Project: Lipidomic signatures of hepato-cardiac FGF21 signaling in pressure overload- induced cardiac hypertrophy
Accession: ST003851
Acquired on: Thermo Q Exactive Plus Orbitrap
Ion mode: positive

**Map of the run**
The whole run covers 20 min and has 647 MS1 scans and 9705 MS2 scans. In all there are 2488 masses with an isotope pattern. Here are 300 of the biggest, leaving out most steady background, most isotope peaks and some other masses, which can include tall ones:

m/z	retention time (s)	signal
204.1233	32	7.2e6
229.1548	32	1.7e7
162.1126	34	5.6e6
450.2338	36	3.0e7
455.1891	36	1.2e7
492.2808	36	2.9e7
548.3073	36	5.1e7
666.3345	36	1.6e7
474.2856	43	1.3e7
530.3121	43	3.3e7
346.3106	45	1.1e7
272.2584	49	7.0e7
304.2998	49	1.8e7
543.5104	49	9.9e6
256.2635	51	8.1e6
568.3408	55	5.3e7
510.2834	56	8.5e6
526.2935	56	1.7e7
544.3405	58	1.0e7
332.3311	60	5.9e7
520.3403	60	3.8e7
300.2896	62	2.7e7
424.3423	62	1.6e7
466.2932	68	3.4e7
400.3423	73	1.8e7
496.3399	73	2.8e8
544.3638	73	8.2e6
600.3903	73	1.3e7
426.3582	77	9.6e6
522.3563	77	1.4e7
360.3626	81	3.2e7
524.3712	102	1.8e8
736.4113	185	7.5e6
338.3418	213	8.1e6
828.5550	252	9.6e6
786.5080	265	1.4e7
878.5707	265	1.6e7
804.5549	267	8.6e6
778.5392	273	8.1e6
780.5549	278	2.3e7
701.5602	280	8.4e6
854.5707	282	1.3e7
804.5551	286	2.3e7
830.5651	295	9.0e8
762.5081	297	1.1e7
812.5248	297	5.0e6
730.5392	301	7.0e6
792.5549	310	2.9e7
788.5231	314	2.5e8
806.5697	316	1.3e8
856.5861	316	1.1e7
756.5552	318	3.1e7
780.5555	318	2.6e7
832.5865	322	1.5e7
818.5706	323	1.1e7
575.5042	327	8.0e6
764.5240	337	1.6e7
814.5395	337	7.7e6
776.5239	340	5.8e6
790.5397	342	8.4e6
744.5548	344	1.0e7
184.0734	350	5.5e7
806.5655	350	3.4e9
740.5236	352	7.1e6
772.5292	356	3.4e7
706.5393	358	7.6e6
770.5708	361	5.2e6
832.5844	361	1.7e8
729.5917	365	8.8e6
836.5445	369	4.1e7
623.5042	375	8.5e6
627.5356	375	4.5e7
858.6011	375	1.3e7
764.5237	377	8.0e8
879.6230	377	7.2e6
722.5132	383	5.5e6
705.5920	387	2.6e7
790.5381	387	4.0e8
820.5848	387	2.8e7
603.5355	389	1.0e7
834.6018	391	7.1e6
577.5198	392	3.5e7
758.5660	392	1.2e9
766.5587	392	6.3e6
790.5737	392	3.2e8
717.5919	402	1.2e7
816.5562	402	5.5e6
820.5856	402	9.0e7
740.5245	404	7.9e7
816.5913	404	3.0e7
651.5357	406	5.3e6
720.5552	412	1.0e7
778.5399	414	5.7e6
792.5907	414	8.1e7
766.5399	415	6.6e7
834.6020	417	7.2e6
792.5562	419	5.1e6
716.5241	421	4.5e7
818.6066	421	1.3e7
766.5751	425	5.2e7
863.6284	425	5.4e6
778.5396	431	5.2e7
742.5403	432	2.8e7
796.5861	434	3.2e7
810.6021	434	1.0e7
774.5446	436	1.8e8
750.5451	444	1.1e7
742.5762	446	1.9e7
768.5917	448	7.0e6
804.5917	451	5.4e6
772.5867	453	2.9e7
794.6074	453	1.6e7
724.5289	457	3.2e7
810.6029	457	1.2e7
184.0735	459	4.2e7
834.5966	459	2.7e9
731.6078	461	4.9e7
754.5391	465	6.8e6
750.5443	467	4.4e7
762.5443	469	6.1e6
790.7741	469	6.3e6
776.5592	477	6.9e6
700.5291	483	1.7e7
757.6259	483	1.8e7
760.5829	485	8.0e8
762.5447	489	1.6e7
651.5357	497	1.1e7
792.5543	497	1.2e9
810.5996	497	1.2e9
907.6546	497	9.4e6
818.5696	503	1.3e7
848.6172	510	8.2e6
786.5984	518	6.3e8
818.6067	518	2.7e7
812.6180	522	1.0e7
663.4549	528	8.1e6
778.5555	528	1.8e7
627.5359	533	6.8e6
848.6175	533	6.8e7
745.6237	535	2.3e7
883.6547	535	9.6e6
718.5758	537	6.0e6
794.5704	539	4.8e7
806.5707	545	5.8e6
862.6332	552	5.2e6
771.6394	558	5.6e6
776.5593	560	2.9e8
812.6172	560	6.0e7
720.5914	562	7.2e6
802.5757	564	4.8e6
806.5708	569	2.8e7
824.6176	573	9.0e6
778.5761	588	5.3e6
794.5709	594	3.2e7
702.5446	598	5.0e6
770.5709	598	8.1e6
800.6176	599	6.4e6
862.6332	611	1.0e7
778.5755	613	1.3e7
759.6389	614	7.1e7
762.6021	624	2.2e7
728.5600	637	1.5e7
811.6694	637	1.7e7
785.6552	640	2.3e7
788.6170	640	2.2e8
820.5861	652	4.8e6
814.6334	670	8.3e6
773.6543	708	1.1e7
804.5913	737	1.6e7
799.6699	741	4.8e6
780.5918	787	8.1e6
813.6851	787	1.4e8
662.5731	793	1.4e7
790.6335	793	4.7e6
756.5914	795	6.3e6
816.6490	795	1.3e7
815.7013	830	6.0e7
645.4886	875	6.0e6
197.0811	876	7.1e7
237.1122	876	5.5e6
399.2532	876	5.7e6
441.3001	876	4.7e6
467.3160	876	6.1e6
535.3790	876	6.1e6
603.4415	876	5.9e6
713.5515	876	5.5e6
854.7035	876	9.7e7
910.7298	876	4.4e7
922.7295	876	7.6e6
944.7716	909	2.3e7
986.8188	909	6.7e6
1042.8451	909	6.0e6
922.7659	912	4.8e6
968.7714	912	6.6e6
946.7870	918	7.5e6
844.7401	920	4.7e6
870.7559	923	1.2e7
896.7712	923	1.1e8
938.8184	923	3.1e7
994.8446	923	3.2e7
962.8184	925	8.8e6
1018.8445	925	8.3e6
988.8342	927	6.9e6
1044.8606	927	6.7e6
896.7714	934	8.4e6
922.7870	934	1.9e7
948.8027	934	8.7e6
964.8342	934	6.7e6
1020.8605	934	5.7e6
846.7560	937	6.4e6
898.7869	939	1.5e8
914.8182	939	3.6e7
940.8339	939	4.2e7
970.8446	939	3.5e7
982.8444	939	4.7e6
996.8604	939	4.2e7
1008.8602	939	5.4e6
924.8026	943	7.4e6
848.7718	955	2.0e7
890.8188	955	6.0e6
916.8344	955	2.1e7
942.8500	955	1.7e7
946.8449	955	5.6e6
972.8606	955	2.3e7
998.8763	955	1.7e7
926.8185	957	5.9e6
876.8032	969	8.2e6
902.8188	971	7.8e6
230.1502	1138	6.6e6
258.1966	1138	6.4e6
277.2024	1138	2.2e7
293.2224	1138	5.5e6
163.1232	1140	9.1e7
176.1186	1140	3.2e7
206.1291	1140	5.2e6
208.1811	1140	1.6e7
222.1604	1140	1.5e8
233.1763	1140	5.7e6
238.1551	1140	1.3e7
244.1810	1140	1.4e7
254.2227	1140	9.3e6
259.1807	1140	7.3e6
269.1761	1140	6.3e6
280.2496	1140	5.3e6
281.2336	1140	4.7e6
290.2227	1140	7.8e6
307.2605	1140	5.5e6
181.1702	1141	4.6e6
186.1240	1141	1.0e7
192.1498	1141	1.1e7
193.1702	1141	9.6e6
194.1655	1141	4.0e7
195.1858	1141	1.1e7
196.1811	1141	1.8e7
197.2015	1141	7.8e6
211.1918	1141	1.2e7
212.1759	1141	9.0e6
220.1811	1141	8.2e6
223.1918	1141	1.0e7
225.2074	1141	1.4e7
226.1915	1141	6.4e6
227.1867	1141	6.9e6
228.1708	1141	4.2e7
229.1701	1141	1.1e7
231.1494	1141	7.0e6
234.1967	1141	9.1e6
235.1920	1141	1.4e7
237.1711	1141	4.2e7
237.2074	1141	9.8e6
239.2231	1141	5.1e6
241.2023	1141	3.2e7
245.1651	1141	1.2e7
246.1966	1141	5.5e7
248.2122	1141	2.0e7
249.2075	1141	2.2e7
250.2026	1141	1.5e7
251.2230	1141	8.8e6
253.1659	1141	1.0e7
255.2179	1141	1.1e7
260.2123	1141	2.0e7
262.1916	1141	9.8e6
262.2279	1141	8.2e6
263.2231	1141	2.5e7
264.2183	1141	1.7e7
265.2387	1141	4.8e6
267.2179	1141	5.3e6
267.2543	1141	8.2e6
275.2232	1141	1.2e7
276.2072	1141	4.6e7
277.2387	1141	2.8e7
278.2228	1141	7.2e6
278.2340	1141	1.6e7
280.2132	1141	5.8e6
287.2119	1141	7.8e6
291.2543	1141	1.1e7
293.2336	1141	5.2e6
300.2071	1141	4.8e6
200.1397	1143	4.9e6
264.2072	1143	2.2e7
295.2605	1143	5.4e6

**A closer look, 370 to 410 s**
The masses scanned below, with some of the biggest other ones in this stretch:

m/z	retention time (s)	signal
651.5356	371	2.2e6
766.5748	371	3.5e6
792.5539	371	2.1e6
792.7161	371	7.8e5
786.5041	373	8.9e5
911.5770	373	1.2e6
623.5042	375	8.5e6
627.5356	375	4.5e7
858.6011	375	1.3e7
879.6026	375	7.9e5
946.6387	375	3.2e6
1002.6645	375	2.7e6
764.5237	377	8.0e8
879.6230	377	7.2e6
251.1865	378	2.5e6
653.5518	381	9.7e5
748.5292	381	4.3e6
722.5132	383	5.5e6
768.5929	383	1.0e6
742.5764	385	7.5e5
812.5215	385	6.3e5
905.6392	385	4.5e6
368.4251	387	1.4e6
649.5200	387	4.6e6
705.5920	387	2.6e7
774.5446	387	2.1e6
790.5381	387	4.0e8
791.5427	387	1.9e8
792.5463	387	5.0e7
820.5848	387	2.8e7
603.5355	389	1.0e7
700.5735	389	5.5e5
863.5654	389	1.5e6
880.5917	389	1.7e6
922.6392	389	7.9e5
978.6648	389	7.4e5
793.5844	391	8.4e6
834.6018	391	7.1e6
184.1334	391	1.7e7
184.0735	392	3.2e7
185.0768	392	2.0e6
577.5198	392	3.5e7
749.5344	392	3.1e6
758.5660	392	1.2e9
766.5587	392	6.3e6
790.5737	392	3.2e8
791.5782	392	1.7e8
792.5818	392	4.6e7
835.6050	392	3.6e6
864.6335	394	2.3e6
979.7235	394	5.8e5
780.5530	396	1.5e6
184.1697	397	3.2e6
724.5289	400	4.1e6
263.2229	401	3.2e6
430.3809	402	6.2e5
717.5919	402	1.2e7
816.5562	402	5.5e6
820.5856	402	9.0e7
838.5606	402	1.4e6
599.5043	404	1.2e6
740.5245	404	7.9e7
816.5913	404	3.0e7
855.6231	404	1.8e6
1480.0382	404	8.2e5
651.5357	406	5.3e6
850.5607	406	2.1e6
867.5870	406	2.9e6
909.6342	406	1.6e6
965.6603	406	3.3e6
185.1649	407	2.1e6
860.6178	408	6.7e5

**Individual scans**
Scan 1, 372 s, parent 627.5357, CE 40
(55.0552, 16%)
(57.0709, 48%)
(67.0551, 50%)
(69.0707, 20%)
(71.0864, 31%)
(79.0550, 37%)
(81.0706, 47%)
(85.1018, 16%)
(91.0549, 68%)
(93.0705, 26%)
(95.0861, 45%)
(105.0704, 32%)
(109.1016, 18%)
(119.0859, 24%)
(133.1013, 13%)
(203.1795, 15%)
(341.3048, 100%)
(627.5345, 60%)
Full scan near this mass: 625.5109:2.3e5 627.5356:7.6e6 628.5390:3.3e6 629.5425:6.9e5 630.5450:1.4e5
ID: Ion formula probably C41H71O4+. Estimated probability 0.51.
Peak assignments:
627.5345 = precursor
133.1013 = C10H13+
119.0859 = C9H11+
109.1016 = C8H13+
105.0704 = C8H9+
95.0861 = C7H11+
93.0705 = C7H9+
91.0549 = C7H7+
85.1018 = C6H13+
81.0706 = C6H9+
79.0550 = C6H7+
71.0864 = C5H11+
69.0707 = C5H9+
67.0551 = C5H7+
57.0709 = C4H9+
55.0552 = C4H7+

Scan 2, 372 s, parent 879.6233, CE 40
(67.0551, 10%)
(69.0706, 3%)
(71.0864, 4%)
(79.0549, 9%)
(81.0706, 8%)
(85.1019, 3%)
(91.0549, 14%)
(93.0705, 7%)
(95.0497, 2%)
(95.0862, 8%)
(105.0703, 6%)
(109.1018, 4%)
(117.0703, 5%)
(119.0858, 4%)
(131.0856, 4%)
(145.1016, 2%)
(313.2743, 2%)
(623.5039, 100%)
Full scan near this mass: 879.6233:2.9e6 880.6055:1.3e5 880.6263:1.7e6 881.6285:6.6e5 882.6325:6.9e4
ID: By mass alone: 117.0703 C9H9+, 105.0703 C8H9+, 95.0862 C7H11+, 93.0705 C7H9+, 91.0549 C7H7+, 81.0706 C6H9+, 79.0549 C6H7+, 67.0551 C5H7+.

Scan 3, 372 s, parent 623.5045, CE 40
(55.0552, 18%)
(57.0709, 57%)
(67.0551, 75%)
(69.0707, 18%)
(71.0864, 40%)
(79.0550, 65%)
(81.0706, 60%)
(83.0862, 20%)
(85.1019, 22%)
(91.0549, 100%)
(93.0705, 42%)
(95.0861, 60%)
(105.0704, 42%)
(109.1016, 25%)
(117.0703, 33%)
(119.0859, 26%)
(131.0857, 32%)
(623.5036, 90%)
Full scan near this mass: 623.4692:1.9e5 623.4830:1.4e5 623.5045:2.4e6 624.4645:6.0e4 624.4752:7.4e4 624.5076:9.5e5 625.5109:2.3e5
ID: Ion formula probably C41H67O4+.
Peak assignments:
623.5036 = precursor
131.0857 = C10H11+
119.0859 = C9H11+
117.0703 = C9H9+
109.1016 = C8H13+
105.0704 = C8H9+
95.0861 = C7H11+
93.0705 = C7H9+
91.0549 = C7H7+
85.1019 = C6H13+
83.0862 = C6H11+
81.0706 = C6H9+
79.0550 = C6H7+
71.0864 = C5H11+
69.0707 = C5H9+
67.0551 = C5H7+
57.0709 = C4H9+
55.0552 = C4H7+

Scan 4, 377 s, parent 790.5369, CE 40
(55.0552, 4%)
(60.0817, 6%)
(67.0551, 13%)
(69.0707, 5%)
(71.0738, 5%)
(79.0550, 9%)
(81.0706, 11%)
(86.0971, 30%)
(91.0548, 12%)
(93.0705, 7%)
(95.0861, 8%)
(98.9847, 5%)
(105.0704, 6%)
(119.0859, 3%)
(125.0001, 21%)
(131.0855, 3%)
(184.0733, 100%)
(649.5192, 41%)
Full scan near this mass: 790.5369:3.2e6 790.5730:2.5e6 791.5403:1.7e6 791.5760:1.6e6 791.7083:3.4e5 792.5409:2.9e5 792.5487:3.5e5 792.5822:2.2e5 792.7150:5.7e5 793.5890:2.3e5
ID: Ion formula probably C45H77NO8P+. Estimated probability 0.86. Likely class: Glycerophospholipids.
Peak assignments:
184.0733 = C5H15NO4P+
125.0001 = C2H6O4P+
105.0704 = C8H9+
98.9847 = H4O4P+
95.0861 = C7H11+
93.0705 = C7H9+
91.0548 = C7H7+
86.0971 = C5H12N+
81.0706 = C6H9+
79.0550 = C6H7+
69.0707 = C5H9+
67.0551 = C5H7+
60.0817 = C3H10N+
55.0552 = C4H7+

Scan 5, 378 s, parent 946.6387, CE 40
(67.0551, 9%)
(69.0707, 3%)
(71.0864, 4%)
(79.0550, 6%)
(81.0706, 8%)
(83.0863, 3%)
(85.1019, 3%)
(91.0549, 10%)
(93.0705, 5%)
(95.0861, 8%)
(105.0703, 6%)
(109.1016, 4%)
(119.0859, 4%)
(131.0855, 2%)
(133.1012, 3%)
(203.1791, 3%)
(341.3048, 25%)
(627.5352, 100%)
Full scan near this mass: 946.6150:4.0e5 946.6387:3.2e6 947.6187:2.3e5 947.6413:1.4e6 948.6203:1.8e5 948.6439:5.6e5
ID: By mass alone: 105.0703 C8H9+, 95.0861 C7H11+, 91.0549 C7H7+, 81.0706 C6H9+, 79.0550 C6H7+, 67.0551 C5H7+.

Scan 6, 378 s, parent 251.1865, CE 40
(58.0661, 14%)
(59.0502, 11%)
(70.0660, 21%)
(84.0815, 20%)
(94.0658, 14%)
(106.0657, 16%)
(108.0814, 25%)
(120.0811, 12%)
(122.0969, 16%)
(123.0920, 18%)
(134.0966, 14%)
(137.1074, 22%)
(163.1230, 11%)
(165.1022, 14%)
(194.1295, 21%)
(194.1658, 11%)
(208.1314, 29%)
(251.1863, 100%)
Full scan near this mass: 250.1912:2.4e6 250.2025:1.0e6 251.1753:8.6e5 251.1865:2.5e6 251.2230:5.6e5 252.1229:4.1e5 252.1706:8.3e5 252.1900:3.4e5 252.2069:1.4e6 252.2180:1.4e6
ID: By mass alone: 123.0920 C7H11N2+, 108.0814 C7H10N+, 106.0657 C7H8N+, 94.0658 C6H8N+, 84.0815 C5H10N+, 70.0660 C4H8N+.

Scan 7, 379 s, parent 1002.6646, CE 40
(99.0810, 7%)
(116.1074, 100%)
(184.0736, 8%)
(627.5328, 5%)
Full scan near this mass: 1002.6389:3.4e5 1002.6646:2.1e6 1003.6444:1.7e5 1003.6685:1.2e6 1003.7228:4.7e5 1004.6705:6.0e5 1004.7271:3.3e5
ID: By mass alone: 116.1074 C6H14NO+, 99.0810 C6H11O+.

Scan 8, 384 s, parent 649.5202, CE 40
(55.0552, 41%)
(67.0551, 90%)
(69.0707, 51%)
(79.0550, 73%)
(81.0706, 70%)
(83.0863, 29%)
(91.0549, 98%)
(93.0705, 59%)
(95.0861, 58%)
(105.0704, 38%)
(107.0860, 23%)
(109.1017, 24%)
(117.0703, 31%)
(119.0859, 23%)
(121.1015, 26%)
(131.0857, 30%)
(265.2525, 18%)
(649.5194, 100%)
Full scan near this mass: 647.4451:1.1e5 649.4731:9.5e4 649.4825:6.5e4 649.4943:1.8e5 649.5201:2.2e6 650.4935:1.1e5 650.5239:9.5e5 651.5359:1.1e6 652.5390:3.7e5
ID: Likely formula C43H70O5 ([M+H-H2O]+, ion C43H69O4+). Estimated probability 0.88. Likely class: Glycerolipids.
Peak assignments:
649.5194 = precursor
131.0857 = C10H11+
121.1015 = C9H13+
119.0859 = C9H11+
117.0703 = C9H9+
109.1017 = C8H13+
107.0860 = C8H11+
105.0704 = C8H9+
95.0861 = C7H11+
93.0705 = C7H9+
91.0549 = C7H7+
83.0863 = C6H11+
81.0706 = C6H9+
79.0550 = C6H7+
69.0707 = C5H9+
67.0551 = C5H7+
55.0552 = C4H7+

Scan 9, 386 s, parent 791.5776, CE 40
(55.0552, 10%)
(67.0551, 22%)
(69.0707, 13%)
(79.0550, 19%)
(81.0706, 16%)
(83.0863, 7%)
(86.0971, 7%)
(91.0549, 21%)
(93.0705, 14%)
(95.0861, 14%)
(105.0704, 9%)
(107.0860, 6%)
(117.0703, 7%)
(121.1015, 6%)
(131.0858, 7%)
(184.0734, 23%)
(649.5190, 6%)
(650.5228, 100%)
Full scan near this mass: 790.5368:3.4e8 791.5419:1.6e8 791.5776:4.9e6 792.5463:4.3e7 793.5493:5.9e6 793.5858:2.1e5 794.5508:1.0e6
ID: Likely the lipid PC O-38:7 (C46H80NO7P, [M+H]+). What was isolated is the M+1 isotope of that ion. Estimated probability 0.87. The spectrum may be mixed.

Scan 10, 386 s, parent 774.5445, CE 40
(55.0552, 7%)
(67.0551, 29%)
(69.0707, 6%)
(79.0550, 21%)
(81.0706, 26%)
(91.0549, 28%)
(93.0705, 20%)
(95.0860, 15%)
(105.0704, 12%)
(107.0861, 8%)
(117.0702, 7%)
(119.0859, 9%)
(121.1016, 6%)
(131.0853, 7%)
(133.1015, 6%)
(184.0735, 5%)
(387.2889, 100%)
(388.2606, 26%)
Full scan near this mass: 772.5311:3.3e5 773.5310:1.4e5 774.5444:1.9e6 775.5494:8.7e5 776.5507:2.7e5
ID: Ion formula C45H77NO7P+; adduct and structure open. Estimated probability 1.00. Likely class: Glycerophospholipids.
Peak assignments:
184.0735 = C5H15NO4P+
133.1015 = C10H13+
131.0853 = C10H11+
121.1016 = C9H13+
119.0859 = C9H11+
117.0702 = C9H9+
107.0861 = C8H11+
105.0704 = C8H9+
95.0860 = C7H11+
93.0705 = C7H9+
91.0549 = C7H7+
81.0706 = C6H9+
79.0550 = C6H7+
69.0707 = C5H9+
67.0551 = C5H7+
55.0552 = C4H7+

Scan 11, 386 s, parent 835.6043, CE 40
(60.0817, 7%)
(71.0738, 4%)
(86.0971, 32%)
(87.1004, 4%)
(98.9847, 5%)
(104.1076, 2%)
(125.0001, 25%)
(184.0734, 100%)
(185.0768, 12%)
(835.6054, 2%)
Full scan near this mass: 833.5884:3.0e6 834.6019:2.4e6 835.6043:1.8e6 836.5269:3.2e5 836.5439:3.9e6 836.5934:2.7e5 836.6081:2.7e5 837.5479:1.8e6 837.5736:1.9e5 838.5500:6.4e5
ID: Lipid PC 40:6 (C48H84NO8P, [M+H]+); chains and positions are not fixed. What was isolated is the M+1 isotope of that ion. Estimated probability 0.91.

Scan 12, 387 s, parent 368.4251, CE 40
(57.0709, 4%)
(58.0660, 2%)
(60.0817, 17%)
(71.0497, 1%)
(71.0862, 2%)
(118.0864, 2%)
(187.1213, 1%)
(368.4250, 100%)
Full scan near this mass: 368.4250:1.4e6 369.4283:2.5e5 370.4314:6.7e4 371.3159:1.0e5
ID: Likely docosyl(trimethyl)azanium, CCCCCCCCCCCCCCCCCCCCCC[N+](C)(C)C or a close isomer (C25H54N, [M]+). Estimated probability 0.78. Likely class: Organonitrogen compounds.
Peak assignments:
368.4250 = precursor
71.0862 = C5H11+
60.0817 = C3H10N+
58.0660 = C3H8N+
57.0709 = C4H9+

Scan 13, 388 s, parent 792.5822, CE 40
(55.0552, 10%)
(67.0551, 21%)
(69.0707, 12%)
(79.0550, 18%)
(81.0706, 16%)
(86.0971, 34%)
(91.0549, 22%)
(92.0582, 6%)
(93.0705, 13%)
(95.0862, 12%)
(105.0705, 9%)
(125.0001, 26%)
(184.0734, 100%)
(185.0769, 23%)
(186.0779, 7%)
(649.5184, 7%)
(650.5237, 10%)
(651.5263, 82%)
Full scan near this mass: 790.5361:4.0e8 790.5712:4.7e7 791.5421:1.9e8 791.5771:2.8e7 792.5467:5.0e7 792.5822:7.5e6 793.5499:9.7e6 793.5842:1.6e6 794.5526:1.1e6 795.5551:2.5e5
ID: By mass alone: 105.0705 C8H9+, 95.0862 C7H11+, 93.0705 C7H9+, 91.0549 C7H7+, 86.0971 C5H12N+, 81.0706 C6H9+, 79.0550 C6H7+, 69.0707 C5H9+, 67.0551 C5H7+. The spectrum may be mixed.

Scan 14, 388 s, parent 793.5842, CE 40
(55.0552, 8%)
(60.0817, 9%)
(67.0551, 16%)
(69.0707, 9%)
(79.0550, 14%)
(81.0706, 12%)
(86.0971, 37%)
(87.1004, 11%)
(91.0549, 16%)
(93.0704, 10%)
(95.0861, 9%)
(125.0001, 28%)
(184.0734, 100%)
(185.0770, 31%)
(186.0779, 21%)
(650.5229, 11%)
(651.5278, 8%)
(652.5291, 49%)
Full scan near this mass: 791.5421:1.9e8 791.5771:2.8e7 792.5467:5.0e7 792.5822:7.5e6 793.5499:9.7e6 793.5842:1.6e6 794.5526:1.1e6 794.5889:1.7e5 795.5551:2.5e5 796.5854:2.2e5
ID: Ion formula probably C45H82N2O7P+. Another ion of the same compound would help confirm this. Estimated probability 0.51. The spectrum may be mixed.
Peak assignments:
652.5291 = C35H75NO7P+
184.0734 = C5H15NO4P+
125.0001 = C2H6O4P+
95.0861 = C7H11+
93.0704 = C7H9+
91.0549 = C7H7+
86.0971 = C5H12N+
81.0706 = C6H9+
79.0550 = C6H7+
69.0707 = C5H9+
67.0551 = C5H7+
60.0817 = C3H10N+
55.0552 = C4H7+

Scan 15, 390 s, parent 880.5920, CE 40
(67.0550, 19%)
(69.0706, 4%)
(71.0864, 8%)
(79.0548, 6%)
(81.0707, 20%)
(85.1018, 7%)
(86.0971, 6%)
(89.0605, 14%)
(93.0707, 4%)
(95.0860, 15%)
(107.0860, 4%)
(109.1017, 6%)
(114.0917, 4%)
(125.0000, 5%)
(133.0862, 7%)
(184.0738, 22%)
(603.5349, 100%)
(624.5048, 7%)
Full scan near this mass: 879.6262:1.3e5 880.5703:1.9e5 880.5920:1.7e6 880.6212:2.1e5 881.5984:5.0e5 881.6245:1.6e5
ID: Ion formula C45H87NO13P+; adduct and structure open.

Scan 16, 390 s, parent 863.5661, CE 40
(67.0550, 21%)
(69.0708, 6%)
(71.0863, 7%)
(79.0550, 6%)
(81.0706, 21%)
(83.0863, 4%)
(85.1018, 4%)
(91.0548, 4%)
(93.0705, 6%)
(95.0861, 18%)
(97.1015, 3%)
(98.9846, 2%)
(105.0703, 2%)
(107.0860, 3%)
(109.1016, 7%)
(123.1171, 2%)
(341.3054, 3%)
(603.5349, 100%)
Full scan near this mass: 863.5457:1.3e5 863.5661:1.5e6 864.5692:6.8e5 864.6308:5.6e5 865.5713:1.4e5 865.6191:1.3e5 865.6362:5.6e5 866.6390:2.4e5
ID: Ion formula C45H84O13P+; adduct and structure open.

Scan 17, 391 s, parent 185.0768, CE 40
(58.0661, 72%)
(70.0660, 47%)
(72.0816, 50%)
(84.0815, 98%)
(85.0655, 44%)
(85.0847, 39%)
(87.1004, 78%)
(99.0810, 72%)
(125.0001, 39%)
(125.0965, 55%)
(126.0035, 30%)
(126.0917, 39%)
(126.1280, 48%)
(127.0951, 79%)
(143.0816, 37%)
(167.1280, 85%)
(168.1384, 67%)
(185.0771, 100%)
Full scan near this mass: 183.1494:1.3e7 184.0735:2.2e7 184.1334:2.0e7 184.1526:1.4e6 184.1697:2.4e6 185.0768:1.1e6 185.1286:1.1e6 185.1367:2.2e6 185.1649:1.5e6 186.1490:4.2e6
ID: Ion formula C5H15NO4P+; adduct and structure open. What was isolated is the M+1 isotope of that ion. The spectrum may be mixed.

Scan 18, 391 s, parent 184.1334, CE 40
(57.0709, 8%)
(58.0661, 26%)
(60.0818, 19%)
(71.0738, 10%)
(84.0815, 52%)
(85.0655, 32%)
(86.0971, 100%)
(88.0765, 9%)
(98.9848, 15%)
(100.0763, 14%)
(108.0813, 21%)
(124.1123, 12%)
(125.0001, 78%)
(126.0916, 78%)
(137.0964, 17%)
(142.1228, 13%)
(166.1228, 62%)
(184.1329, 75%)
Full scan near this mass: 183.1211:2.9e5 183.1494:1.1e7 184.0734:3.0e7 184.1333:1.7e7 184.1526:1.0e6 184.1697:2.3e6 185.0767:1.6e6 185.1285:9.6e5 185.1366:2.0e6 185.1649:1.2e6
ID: Likely formula C10H17NO2 ([M+H]+, ion C10H18NO2+). Estimated probability 0.77. The spectrum may be mixed.
Peak assignments:
184.1329 = precursor
166.1228 = C10H16NO+
142.1228 = C8H16NO+
137.0964 = C9H13O+
126.0916 = C7H12NO+
124.1123 = C8H14N+
108.0813 = C7H10N+
100.0763 = C5H10NO+
88.0765 = C4H10NO+
86.0971 = C5H12N+
85.0655 = C5H9O+
84.0815 = C5H10N+
60.0818 = C3H10N+
58.0661 = C3H8N+
57.0709 = C4H9+

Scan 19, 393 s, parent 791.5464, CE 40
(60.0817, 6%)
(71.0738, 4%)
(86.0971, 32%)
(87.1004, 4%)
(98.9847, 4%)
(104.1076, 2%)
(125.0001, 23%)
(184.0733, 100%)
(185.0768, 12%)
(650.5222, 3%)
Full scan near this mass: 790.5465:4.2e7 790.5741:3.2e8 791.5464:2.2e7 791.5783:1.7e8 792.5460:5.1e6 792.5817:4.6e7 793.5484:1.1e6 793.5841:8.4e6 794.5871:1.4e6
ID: Ion formula probably C45H77NO8P+. The spectrum may be mixed.

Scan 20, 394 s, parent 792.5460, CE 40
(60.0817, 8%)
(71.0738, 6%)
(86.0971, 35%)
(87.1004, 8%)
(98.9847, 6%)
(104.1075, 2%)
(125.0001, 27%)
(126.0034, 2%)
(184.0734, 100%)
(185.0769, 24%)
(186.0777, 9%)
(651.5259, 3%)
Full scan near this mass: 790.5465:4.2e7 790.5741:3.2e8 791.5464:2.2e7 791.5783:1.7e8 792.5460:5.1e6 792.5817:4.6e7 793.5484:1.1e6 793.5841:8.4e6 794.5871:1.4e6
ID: Ion formula probably C45H77NO8P+. The spectrum may be mixed.

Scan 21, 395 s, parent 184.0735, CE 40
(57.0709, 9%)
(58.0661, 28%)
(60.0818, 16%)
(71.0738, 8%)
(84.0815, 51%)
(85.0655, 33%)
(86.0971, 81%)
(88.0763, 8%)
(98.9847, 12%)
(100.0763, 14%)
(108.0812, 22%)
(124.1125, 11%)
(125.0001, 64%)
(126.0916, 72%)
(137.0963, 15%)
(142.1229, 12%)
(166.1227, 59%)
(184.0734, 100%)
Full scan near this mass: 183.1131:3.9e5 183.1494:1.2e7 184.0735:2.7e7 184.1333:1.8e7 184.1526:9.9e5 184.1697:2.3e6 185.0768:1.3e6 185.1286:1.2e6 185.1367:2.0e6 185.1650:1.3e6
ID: Ion formula C5H15NO4P+; adduct and structure open. This scan alone may not settle the call. Estimated probability 0.96.
Peak assignments:
184.0734 = precursor
125.0001 = C2H6O4P+
100.0763 = C5H10NO+
98.9847 = H4O4P+
88.0763 = C4H10NO+
86.0971 = C5H12N+
85.0655 = C5H9O+
84.0815 = C5H10N+
60.0818 = C3H10N+
58.0661 = C3H8N+
57.0709 = C4H9+

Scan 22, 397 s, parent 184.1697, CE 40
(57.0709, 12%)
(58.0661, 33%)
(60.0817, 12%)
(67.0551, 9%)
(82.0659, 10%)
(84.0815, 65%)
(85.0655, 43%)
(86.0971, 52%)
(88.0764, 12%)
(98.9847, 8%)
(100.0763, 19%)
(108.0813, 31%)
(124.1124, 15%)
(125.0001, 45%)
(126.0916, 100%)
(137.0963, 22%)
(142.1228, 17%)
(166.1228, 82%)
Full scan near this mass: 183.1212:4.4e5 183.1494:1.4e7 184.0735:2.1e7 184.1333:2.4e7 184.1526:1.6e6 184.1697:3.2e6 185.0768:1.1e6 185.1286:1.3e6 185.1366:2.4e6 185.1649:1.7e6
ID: Ion formula probably C11H22NO+. This spectrum alone may not be enough to confirm it. Estimated probability 0.69. The spectrum may be mixed.
Peak assignments:
142.1228 = C8H16NO+
126.0916 = C7H12NO+
124.1124 = C8H14N+
100.0763 = C5H10NO+
88.0764 = C4H10NO+
86.0971 = C5H12N+
85.0655 = C5H9O+
84.0815 = C5H10N+
82.0659 = C5H8N+
67.0551 = C5H7+
60.0817 = C3H10N+
58.0661 = C3H8N+
57.0709 = C4H9+

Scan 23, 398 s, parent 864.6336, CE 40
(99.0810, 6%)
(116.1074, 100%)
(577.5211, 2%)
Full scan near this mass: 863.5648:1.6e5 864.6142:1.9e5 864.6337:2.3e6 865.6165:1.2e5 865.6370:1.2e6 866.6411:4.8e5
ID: By mass alone: 116.1074 C6H14NO+, 99.0810 C6H11O+.

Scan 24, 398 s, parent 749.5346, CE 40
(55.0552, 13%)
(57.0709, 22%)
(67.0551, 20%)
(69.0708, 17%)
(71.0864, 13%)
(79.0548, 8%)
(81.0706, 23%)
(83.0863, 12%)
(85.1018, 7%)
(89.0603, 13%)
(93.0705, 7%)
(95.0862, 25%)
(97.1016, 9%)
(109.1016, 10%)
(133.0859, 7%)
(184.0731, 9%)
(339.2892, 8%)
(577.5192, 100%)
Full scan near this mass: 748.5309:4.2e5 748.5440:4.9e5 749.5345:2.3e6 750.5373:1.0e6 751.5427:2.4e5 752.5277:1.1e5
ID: Ion formula C40H78O10P+; adduct and structure open. Estimated probability 0.97. Likely class: Glycerophospholipids.
Peak assignments:
109.1016 = C8H13+
97.1016 = C7H13+
95.0862 = C7H11+
93.0705 = C7H9+
85.1018 = C6H13+
83.0863 = C6H11+
81.0706 = C6H9+
79.0548 = C6H7+
71.0864 = C5H11+
69.0708 = C5H9+
67.0551 = C5H7+
57.0709 = C4H9+
55.0552 = C4H7+

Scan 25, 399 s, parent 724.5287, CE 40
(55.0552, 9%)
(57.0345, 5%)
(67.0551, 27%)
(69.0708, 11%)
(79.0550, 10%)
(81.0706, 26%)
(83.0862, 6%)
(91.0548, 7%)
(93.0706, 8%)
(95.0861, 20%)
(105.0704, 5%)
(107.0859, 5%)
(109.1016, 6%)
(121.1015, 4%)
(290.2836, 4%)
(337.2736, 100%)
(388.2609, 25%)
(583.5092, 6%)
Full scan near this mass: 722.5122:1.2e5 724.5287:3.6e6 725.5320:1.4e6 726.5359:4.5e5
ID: Ion formula C41H75NO7P+; adduct and structure open.

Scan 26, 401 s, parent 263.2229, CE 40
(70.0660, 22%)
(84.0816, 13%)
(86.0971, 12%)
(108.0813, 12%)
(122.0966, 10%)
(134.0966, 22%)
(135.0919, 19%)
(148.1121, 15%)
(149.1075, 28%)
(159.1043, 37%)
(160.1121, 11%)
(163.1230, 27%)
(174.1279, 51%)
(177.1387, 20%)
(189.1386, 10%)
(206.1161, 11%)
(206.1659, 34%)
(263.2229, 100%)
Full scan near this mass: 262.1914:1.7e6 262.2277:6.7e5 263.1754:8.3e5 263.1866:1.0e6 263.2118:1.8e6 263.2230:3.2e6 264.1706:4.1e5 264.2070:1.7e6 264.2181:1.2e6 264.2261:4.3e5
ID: By mass alone: 108.0813 C7H10N+, 86.0971 C5H12N+, 84.0816 C5H10N+, 70.0660 C4H8N+. The spectrum may be mixed.

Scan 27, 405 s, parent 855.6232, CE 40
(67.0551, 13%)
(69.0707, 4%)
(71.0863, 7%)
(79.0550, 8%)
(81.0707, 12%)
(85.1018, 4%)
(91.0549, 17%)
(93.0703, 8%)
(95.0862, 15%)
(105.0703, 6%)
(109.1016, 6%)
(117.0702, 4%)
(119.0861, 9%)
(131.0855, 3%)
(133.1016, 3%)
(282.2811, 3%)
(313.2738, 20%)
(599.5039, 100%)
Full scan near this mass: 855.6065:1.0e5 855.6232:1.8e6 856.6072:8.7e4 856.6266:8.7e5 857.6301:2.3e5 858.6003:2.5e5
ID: By mass alone: 119.0861 C9H11+, 109.1016 C8H13+, 105.0703 C8H9+, 95.0862 C7H11+, 93.0703 C7H9+, 91.0549 C7H7+, 81.0707 C6H9+, 79.0550 C6H7+, 71.0863 C5H11+, 67.0551 C5H7+.

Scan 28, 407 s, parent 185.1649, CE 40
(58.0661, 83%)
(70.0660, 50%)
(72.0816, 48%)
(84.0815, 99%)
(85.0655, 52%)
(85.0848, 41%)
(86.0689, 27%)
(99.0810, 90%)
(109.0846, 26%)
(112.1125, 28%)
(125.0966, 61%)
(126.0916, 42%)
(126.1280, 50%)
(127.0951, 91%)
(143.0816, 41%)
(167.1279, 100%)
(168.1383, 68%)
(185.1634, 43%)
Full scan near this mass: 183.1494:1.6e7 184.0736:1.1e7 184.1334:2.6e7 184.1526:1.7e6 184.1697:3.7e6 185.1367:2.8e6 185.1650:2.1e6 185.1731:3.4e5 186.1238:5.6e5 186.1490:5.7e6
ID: Ion formula C10H21N2O+; adduct and structure open. Estimated probability 0.92. The spectrum may be mixed.
Peak assignments:
168.1383 = C10H18NO+
126.1280 = C8H16N+
126.0916 = C7H12NO+
125.0966 = C8H13O+
112.1125 = C7H14N+
99.0810 = C6H11O+
85.0655 = C5H9O+
84.0815 = C5H10N+
72.0816 = C4H10N+
70.0660 = C4H8N+
58.0661 = C3H8N+

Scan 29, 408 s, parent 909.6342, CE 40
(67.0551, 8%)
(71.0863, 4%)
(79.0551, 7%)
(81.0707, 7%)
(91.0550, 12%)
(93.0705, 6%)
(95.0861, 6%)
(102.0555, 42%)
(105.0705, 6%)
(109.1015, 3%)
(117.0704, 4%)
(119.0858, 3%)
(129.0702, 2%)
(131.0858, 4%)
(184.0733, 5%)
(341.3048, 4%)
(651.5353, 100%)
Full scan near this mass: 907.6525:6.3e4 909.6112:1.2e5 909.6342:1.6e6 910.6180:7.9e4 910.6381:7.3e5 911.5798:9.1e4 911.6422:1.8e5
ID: By mass alone: 105.0705 C8H9+, 102.0555 C4H8NO2+, 95.0861 C7H11+, 93.0705 C7H9+, 91.0550 C7H7+, 81.0707 C6H9+, 79.0551 C6H7+, 67.0551 C5H7+.

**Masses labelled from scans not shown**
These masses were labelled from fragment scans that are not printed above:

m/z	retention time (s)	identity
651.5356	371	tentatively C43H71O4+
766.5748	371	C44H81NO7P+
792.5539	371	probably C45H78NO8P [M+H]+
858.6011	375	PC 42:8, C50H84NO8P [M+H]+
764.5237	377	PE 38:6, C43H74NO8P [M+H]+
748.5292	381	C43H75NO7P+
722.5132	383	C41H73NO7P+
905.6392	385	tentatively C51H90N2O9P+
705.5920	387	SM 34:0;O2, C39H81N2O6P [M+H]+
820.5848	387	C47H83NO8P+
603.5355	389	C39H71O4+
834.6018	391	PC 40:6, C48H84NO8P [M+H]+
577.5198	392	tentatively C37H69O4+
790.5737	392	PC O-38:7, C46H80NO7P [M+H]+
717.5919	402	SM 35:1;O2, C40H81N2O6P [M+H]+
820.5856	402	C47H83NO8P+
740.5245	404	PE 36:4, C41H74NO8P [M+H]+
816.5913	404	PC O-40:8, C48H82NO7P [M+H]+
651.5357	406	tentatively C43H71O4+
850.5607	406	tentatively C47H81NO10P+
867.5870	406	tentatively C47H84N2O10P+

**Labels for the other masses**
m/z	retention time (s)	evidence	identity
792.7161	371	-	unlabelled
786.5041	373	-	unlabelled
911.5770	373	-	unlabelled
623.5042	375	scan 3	tentatively C41H67O4+
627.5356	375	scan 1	tentatively C41H71O4+
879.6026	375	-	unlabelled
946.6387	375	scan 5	unlabelled
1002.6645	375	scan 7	unlabelled
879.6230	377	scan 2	unlabelled
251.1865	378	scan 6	unlabelled
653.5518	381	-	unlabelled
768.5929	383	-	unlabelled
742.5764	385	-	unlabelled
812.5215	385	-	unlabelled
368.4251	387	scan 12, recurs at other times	likely docosyl(trimethyl)azanium or an isomer, C25H54N [M]+, usually a lab contaminant (perhaps background, or a peak's tail)
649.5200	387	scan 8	probably C43H70O5 [M+H-H2O]+
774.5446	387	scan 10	C45H77NO7P+
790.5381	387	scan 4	tentatively C45H77NO8P+
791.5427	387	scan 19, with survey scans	probably an isotope peak of 790.5381
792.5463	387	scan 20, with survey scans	probably an isotope peak of 790.5381
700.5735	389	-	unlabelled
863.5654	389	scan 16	probably C45H84O13P+
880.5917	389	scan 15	probably C45H87NO13P+
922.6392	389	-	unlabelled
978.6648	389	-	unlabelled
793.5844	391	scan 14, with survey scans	probably an isotope peak of 790.5737, and not the ion that its scan alone suggests
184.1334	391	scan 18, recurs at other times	probably C10H17NO2 [M+H]+ (the spectrum may be mixed) (perhaps background, or a peak's tail)
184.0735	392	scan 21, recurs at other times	probably C5H15NO4P+ (perhaps background, or a peak's tail)
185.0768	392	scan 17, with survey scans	probably an isotope peak of 184.0735
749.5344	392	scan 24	C40H78O10P+
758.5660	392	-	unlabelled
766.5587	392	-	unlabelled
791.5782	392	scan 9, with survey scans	probably an isotope peak of 790.5737
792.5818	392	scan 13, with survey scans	probably an isotope peak of 790.5737
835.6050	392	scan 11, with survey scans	probably an isotope peak of 834.6018
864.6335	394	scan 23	unlabelled
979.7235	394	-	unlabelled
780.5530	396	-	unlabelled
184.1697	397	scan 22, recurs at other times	tentatively C11H22NO+ (the spectrum may be mixed) (perhaps background, or a peak's tail)
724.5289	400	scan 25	probably C41H75NO7P+
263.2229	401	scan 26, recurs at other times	unlabelled (perhaps background, or a peak's tail)
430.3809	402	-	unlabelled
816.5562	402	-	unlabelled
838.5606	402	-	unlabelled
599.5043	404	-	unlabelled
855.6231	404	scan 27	unlabelled
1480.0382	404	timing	probably [2M+H]+ of the molecule that gives 740.5245 (PE 36:4)
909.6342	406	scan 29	unlabelled
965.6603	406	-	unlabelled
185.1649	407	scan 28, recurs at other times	C10H21N2O+ (the spectrum may be mixed) (perhaps background, or a peak's tail)
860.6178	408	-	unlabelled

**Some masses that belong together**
- At 404 s, 2 masses probably come from one molecule, PE 36:4 (C41H74NO8P): 740.5245 [M+H]+ and 1480.0382 [2M+H]+.